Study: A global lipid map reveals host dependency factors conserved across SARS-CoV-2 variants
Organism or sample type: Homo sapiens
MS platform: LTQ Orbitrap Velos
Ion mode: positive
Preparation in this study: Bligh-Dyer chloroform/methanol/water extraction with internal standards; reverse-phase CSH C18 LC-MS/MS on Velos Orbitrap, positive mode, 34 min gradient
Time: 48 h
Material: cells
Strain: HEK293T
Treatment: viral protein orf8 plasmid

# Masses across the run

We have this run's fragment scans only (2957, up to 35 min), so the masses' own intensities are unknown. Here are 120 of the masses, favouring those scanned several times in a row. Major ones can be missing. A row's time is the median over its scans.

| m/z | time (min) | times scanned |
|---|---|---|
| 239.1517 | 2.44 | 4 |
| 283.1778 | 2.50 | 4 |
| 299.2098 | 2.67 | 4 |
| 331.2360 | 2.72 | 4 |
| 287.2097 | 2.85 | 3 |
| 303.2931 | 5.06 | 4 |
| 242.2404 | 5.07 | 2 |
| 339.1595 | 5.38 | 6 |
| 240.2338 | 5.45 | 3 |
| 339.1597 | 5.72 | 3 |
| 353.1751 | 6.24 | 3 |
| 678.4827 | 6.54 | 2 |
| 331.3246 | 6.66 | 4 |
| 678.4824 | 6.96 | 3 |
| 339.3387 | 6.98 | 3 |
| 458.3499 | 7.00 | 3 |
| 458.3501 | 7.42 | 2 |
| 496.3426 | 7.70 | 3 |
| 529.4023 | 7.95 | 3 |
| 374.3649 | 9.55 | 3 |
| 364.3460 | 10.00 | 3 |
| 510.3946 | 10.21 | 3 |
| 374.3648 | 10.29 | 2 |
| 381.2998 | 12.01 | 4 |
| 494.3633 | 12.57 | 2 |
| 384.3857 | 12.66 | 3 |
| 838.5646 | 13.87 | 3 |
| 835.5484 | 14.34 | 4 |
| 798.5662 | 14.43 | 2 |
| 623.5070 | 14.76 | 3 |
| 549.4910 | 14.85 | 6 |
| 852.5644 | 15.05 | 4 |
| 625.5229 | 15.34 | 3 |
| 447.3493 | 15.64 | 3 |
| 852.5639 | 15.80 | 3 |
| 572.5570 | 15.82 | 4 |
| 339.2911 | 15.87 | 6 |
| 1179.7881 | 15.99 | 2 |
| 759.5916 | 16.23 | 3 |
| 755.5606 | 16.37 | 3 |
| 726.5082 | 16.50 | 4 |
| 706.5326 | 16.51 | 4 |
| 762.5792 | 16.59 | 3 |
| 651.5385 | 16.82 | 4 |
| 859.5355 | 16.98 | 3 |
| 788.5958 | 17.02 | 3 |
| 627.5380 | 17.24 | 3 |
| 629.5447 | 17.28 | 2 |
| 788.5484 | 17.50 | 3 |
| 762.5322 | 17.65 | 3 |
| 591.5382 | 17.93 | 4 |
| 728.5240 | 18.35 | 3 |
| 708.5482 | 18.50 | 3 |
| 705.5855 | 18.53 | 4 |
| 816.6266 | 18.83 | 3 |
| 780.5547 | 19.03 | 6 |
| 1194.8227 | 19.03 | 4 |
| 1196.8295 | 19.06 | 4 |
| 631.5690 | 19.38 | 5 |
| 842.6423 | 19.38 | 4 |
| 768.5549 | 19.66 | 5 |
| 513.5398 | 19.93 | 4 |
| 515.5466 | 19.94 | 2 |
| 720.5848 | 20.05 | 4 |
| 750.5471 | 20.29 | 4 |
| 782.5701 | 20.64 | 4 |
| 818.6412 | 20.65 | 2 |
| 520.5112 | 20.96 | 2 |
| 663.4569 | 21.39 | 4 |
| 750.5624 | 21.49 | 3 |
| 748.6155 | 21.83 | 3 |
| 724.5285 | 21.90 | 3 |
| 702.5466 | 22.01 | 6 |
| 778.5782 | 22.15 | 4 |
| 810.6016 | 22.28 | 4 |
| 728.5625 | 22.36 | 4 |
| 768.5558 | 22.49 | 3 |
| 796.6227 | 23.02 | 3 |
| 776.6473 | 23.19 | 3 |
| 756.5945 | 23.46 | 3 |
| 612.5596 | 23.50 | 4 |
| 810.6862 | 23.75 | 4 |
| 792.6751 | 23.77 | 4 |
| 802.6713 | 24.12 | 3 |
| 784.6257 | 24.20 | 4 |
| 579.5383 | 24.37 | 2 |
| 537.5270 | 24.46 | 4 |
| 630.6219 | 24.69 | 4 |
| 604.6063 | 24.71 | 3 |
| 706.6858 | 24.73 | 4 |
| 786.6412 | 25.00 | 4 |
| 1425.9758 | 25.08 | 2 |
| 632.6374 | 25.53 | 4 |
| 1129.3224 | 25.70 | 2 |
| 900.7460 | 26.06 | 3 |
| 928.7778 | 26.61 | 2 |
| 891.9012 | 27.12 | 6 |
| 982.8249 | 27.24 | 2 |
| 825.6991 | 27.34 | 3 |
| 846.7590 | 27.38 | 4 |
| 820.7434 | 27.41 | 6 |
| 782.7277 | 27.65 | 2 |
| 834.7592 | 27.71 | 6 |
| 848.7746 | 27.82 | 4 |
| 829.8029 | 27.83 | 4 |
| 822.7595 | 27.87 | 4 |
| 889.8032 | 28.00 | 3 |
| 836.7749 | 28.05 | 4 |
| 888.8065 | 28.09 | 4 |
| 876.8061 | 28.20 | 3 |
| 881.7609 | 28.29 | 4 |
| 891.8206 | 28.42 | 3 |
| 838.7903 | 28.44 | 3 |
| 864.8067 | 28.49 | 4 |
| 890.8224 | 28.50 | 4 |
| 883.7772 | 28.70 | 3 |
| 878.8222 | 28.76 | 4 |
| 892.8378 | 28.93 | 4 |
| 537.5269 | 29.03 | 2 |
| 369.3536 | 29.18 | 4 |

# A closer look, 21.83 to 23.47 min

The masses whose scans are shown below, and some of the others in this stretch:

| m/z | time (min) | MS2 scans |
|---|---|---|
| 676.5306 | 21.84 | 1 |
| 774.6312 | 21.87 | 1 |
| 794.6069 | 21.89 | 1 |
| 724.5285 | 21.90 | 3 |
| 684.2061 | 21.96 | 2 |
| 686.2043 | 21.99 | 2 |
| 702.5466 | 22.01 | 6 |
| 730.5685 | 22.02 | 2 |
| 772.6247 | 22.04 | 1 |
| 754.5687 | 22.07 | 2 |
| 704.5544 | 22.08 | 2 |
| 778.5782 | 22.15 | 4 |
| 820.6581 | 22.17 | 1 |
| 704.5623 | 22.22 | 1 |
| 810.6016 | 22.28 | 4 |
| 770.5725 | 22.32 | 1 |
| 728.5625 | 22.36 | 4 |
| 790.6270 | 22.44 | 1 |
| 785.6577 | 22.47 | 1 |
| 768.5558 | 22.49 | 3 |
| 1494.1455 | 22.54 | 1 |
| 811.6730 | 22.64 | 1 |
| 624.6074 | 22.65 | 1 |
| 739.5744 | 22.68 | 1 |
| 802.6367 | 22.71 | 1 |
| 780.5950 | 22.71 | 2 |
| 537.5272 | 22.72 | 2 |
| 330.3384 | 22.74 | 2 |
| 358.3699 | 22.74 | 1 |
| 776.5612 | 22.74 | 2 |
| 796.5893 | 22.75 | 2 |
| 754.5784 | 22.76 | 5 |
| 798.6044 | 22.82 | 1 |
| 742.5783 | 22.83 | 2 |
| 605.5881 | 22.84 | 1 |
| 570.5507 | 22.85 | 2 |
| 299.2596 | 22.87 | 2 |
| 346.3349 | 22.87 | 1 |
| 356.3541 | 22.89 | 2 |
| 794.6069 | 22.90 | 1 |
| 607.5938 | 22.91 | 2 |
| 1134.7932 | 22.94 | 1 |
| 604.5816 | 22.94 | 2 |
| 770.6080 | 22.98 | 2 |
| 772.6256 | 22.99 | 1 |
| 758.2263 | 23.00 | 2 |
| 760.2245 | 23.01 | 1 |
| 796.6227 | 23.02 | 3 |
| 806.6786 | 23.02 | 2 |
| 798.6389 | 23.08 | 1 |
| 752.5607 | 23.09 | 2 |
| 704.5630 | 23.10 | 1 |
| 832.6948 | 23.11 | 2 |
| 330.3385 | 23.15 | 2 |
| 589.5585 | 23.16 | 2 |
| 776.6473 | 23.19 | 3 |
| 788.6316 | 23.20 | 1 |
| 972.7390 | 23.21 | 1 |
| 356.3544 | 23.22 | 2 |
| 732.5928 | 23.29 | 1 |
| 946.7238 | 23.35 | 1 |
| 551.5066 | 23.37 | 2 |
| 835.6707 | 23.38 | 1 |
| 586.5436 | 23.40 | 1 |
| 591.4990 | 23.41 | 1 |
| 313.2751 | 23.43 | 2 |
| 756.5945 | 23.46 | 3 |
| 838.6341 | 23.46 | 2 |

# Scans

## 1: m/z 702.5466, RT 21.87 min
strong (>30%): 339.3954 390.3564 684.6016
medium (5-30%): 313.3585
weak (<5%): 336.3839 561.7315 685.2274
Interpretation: Composition C39H77NO7P+; not identified further. A better scan would help confirm this.

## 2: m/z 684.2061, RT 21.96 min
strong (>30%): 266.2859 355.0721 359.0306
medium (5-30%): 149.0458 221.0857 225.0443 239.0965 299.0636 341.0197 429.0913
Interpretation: Likely siloxane background ion. Estimated probability 0.95.

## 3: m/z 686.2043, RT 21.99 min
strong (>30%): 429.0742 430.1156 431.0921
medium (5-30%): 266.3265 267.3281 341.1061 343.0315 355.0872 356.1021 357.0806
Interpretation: Likely siloxane background ion. A better scan would help confirm this. Estimated probability 0.93.

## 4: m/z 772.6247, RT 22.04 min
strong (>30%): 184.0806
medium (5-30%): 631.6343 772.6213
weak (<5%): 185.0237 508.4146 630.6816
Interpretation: Ion formula probably C44H87NO7P+.

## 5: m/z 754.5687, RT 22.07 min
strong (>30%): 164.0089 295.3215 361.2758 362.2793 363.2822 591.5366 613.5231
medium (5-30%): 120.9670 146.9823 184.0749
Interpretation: Unknown.

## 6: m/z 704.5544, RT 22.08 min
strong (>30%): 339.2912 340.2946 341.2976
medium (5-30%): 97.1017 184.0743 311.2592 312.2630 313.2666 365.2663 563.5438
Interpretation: Low-mass fragments fit 97.1017 C7H13+.

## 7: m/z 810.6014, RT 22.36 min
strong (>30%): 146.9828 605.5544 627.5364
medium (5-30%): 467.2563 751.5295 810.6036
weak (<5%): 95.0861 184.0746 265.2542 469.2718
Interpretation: Ion formula probably C44H86NNaO8P+. A better scan would help confirm this. Estimated probability 0.86.
Peaks: 146.9828 = C2H5NaO4P+; 467.2563 = C23H41NaO6P+; 605.5544 = C39H73O4+; 751.5295 = C41H77NaO8P+ (C3H9N lost); 810.6036 = C44H86NNaO8P+ precursor

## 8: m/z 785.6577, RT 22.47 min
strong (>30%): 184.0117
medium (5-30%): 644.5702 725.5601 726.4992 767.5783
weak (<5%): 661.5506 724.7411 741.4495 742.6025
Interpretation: Ion formula probably C45H90N2O6P+. A better scan would help confirm this.

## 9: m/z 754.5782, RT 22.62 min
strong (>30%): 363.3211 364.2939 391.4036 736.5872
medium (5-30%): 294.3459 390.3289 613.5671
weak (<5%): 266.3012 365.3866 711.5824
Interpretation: Ion formula probably C43H81NO7P+.

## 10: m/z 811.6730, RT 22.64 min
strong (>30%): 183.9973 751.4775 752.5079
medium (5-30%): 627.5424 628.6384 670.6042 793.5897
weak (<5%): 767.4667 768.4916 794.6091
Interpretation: Ion formula probably C47H92N2O6P+. A better scan would help confirm this. Much of the strong signal is not assigned to this ion.

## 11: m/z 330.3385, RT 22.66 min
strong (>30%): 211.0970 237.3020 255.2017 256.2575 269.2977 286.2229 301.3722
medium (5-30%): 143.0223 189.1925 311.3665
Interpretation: Composition C20H44NO2+; not identified further. Much of the strong signal is not assigned to this ion.

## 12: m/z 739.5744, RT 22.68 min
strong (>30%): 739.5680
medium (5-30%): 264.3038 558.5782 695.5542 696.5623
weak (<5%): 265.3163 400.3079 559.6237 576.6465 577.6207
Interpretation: Formula candidates: C40H81N2NaO6P+, score 0.09.

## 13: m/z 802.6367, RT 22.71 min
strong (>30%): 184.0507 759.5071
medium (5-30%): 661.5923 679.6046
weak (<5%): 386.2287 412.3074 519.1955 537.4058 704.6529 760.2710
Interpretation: Ion formula probably C45H89NO8P+. Estimated probability 0.72. Likely class: Glycerophospholipids.
Peaks: 661.5923 = C39H82O5P+ (C6H7NO3 lost); 679.6046 = C39H84O6P+ (C6H5NO2 lost)

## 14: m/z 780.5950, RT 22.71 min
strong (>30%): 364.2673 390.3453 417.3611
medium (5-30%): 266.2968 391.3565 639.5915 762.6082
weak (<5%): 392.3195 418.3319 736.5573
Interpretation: Ion formula probably C45H83NO7P+.

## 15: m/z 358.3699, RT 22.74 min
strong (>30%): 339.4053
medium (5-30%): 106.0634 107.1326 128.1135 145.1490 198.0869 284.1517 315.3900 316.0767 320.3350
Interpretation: Ion formula probably C22H48NO2+. A better scan would help confirm this.

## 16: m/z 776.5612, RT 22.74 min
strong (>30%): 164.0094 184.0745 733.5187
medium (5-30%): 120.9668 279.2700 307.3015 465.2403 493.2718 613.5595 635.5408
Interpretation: Ion formula probably C43H80NNaO7P+. Estimated probability 0.54.
Peaks: 164.0094 = C2H8NNaO4P+; 279.2700 = C19H35O+; 307.3015 = C21H39O+; 465.2403 = C23H39NaO6P+; 493.2718 = C25H43NaO6P+; 613.5595 = C41H73O3+ (C2H7NNaO4P lost); 635.5408 = C41H72NaO3+ (C2H8NO4P lost); 733.5187 = C41H75NaO7P+ (C2H5N lost)

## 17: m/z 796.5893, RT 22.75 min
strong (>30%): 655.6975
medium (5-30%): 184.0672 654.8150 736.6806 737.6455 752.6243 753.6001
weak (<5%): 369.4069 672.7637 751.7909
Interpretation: Ion formula probably C45H83NO8P+. Much of the strong signal is not assigned to this ion.

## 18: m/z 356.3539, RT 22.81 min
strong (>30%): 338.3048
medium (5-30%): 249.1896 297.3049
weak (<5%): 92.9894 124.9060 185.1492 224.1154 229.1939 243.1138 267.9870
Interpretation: Ion formula probably C22H46NO2+. Much of the strong signal is not assigned to this ion.

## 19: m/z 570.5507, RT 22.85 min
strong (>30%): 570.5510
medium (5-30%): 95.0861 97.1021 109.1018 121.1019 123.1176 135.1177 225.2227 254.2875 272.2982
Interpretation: Ion formula probably C35H72NO4+. A better scan would help confirm this. Estimated probability 0.59.
Peaks: 95.0861 = C7H11+; 97.1021 = C7H13+; 109.1018 = C8H13+; 121.1019 = C9H13+; 123.1176 = C9H15+; 135.1177 = C10H15+; 225.2227 = C15H29O+; 570.5510 = C35H72NO4+ precursor

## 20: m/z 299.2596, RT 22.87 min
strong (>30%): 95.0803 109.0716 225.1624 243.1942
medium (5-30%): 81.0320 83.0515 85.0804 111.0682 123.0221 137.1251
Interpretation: Composition C18H35O3+; not identified further. A better scan would help confirm this. Much of the strong signal is not assigned to this ion.

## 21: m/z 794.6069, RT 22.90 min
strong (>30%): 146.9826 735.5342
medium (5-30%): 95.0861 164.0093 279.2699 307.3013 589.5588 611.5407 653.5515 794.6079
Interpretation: A weak lead: PC O-36:2, C44H86NO7P, [M+Na]+. Estimated probability 0.64.
Peaks: 95.0861 = C7H11+; 146.9826 = C2H5NaO4P+; 164.0093 = C2H8NNaO4P+; 279.2699 = C19H35O+; 307.3013 = C21H39O+; 589.5588 = C39H73O3+; 611.5407 = C39H72NaO3+ (C5H14NO4P lost); 735.5342 = C41H77NaO7P+ (C3H9N lost); 794.6079 = C44H86NNaO7P+ precursor

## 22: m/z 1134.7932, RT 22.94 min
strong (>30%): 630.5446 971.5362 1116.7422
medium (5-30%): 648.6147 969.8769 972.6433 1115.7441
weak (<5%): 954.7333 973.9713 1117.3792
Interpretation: Ion formula probably C60H112NO18+. A better scan would help confirm this.

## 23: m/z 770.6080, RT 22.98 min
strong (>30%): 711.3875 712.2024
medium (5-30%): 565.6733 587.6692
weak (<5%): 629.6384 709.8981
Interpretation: Composition C42H86NNaO7P+; not identified further. A better scan would help confirm this. Much of the strong signal is not assigned to this ion.

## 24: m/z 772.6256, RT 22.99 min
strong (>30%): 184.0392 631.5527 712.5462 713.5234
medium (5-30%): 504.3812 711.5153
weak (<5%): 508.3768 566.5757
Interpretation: Ion formula probably C44H87NO7P+. A better scan would help confirm this.

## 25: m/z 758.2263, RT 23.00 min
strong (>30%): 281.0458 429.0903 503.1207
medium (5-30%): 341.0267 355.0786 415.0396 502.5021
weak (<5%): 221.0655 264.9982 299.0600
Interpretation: Likely siloxane background ion. A better scan would help confirm this. Estimated probability 0.93.

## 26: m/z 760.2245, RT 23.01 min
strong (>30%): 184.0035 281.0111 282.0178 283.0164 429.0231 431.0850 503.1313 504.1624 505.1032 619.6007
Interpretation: Likely siloxane background ion. A better scan would help confirm this. Estimated probability 0.93.

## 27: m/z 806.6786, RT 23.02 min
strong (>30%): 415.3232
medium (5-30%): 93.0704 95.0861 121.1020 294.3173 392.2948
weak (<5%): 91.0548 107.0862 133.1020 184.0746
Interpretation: Low-mass fragments fit 121.1020 C9H13+, 95.0861 C7H11+, 93.0704 C7H9+.

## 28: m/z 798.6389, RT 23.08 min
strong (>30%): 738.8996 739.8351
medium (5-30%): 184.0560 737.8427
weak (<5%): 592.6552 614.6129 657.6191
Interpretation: Ion formula probably C46H89NO7P+. A better scan would help confirm this. Much of the strong signal is not assigned to this ion.

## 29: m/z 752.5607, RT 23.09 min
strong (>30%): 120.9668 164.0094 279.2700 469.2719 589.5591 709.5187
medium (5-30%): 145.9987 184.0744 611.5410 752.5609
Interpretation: Ion formula probably C41H80NNaO7P+. Estimated probability 0.90. Likely class: Glycerophospholipids. A better scan would help confirm this.
Peaks: 145.9987 = C2H6NNaO3P+; 164.0094 = C2H8NNaO4P+; 279.2700 = C19H35O+; 469.2719 = C23H43NaO6P+; 589.5591 = C39H73O3+ (C2H7NNaO4P lost); 611.5410 = C39H72NaO3+ (C2H8NO4P lost); 709.5187 = C39H75NaO7P+ (C2H5N lost); 752.5609 = C41H80NNaO7P+ precursor

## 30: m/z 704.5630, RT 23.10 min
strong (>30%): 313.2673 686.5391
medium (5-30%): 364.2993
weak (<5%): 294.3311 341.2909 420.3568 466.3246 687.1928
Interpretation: Ion formula probably C39H79NO7P+. Estimated probability 0.74.
Peaks: 364.2993 = C19H43NO3P+

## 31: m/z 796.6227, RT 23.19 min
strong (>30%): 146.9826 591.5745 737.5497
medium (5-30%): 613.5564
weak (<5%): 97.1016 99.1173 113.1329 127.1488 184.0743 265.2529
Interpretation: Ion formula probably C44H88NNaO7P+. Estimated probability 0.80. Likely class: Glycerophospholipids.
Peaks: 146.9826 = C2H5NaO4P+; 591.5745 = C39H75O3+; 613.5564 = C39H74NaO3+ (C5H14NO4P lost); 737.5497 = C41H79NaO7P+ (C3H9N lost)

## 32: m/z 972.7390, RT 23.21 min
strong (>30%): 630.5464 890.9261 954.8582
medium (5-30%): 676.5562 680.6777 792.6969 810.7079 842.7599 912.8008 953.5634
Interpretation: Ion formula probably C54H102NO13+. A better scan would help confirm this.

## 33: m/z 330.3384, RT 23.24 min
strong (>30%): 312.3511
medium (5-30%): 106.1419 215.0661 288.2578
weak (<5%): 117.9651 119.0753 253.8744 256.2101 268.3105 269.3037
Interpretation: Ion formula probably C20H44NO2+. Much of the strong signal is not assigned to this ion.

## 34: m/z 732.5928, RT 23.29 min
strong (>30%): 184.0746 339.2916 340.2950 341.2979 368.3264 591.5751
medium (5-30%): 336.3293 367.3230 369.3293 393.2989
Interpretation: Ion formula probably C41H83NO7P+. Estimated probability 0.81. Likely class: Glycerophospholipids.
Peaks: 184.0746 = C5H15NO4P+; 336.3293 = C22H42NO+; 339.2916 = C21H39O3+; 367.3230 = C23H43O3+; 591.5751 = C39H75O3+ (C2H8NO4P lost)

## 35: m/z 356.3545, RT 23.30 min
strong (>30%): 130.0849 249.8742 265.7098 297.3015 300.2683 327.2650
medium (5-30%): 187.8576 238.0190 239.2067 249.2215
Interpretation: Ion formula probably C22H46NO2+. Much of the strong signal is not assigned to this ion.

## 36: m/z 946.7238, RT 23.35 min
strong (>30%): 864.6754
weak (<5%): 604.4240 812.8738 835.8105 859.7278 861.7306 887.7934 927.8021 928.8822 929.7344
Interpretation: Ion formula probably C52H100NO13+. A better scan would help confirm this. Estimated probability 0.73.
Peaks: 864.6754 = C51H92O10+•

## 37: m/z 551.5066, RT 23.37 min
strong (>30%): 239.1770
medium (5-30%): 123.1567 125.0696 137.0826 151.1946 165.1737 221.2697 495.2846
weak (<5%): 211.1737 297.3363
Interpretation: Ion formula probably C35H67O4+. A better scan would help confirm this. Much of the strong signal is not assigned to this ion.

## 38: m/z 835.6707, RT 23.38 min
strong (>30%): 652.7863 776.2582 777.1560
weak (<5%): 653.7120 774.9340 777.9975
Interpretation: Ion formula probably C47H93N2NaO6P+. A better scan would help confirm this. Much of the strong signal is not assigned to this ion.

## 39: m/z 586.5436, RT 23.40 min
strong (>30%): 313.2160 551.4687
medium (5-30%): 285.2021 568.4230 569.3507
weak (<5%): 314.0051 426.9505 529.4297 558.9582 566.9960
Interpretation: Composition C35H72NO5+; not identified further. A better scan would help confirm this. Much of the strong signal is not assigned to this ion.

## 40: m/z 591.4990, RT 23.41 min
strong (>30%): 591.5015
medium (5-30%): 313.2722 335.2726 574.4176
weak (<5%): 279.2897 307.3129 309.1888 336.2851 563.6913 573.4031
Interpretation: Composition C35H68NaO5+; not identified further. This ion alone may not settle the call.

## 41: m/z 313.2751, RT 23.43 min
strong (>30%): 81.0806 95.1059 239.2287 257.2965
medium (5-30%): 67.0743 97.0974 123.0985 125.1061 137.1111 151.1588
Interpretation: Ion formula probably C19H37O3+. A better scan would help confirm this. Much of the strong signal is not assigned to this ion.

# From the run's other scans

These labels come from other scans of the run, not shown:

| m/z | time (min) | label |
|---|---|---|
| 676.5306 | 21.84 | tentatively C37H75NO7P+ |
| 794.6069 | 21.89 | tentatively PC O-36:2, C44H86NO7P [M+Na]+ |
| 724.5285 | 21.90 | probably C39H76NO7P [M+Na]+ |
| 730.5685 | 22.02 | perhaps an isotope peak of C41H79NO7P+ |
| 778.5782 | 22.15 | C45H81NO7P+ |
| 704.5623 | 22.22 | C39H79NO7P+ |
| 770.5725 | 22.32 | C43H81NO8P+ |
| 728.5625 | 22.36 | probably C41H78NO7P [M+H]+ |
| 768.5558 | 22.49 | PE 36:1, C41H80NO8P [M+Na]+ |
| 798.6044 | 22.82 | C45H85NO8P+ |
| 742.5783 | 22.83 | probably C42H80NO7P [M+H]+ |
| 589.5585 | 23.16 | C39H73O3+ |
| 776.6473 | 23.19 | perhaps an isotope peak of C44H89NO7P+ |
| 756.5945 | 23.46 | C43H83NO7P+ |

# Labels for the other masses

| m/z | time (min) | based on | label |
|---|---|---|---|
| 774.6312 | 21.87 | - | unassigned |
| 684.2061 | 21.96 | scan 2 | probably a siloxane background ion |
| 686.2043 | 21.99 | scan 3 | probably a siloxane background ion |
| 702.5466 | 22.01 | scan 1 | probably C39H77NO7P+ |
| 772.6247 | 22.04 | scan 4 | tentatively C44H87NO7P+ |
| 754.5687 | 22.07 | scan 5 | unassigned |
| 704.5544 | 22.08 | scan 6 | unassigned |
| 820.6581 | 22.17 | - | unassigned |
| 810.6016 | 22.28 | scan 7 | tentatively C44H86NNaO8P+ |
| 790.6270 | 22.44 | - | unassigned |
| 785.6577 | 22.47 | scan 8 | tentatively C45H90N2O6P+ |
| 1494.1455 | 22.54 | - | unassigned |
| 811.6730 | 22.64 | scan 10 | tentatively C47H92N2O6P+ (the spectrum may be mixed) |
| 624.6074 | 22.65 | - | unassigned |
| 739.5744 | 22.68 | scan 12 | unassigned |
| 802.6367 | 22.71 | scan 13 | tentatively C45H89NO8P+ |
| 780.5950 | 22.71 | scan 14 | tentatively C45H83NO7P+ |
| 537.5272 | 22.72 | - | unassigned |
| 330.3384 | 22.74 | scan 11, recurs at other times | probably C20H44NO2+ (the spectrum may be mixed) (perhaps background, or a peak's tail) |
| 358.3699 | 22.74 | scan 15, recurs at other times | tentatively C22H48NO2+ (perhaps background, or a peak's tail) |
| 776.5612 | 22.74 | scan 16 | tentatively C43H80NNaO7P+ |
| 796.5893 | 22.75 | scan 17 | tentatively C45H83NO8P+ (the spectrum may be mixed) |
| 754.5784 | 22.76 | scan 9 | tentatively C43H81NO7P+ |
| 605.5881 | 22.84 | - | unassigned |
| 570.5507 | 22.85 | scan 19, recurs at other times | tentatively C35H72NO4+ (perhaps background, or a peak's tail) |
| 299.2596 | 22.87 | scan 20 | probably C18H35O3+ (the spectrum may be mixed) |
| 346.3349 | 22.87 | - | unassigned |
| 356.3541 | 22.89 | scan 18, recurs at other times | tentatively C22H46NO2+ (the spectrum may be mixed) (perhaps background, or a peak's tail) |
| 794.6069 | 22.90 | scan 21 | tentatively PC O-36:2, C44H86NO7P [M+Na]+ |
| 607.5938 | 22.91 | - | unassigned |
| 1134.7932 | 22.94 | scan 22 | tentatively C60H112NO18+ |
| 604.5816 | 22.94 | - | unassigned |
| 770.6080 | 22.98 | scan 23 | probably C42H86NNaO7P+ (the spectrum may be mixed) |
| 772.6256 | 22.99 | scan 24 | tentatively C44H87NO7P+ |
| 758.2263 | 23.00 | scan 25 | probably a siloxane background ion |
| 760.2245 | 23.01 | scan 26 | probably a siloxane background ion |
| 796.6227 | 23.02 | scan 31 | tentatively C44H88NNaO7P+ |
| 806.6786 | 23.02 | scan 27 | unassigned |
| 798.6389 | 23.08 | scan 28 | tentatively C46H89NO7P+ (the spectrum may be mixed) |
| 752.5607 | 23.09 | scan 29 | tentatively C41H80NNaO7P+ |
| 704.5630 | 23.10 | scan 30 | tentatively C39H79NO7P+ |
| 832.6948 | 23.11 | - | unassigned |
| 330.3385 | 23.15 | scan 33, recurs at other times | tentatively C20H44NO2+ (the spectrum may be mixed) (perhaps background, or a peak's tail) |
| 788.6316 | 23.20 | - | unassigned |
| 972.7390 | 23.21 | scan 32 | tentatively C54H102NO13+ |
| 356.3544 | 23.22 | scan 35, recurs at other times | tentatively C22H46NO2+ (the spectrum may be mixed) (perhaps background, or a peak's tail) |
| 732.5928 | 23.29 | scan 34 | tentatively C41H83NO7P+ |
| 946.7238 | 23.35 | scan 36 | tentatively C52H100NO13+ |
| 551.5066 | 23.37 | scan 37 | tentatively C35H67O4+ (the spectrum may be mixed) |
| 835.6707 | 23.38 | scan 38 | tentatively C47H93N2NaO6P+ (the spectrum may be mixed) |
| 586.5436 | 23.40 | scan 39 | probably C35H72NO5+ (the spectrum may be mixed) |
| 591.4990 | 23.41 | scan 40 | probably C35H68NaO5+ |
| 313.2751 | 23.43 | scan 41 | tentatively C19H37O3+ (the spectrum may be mixed) |
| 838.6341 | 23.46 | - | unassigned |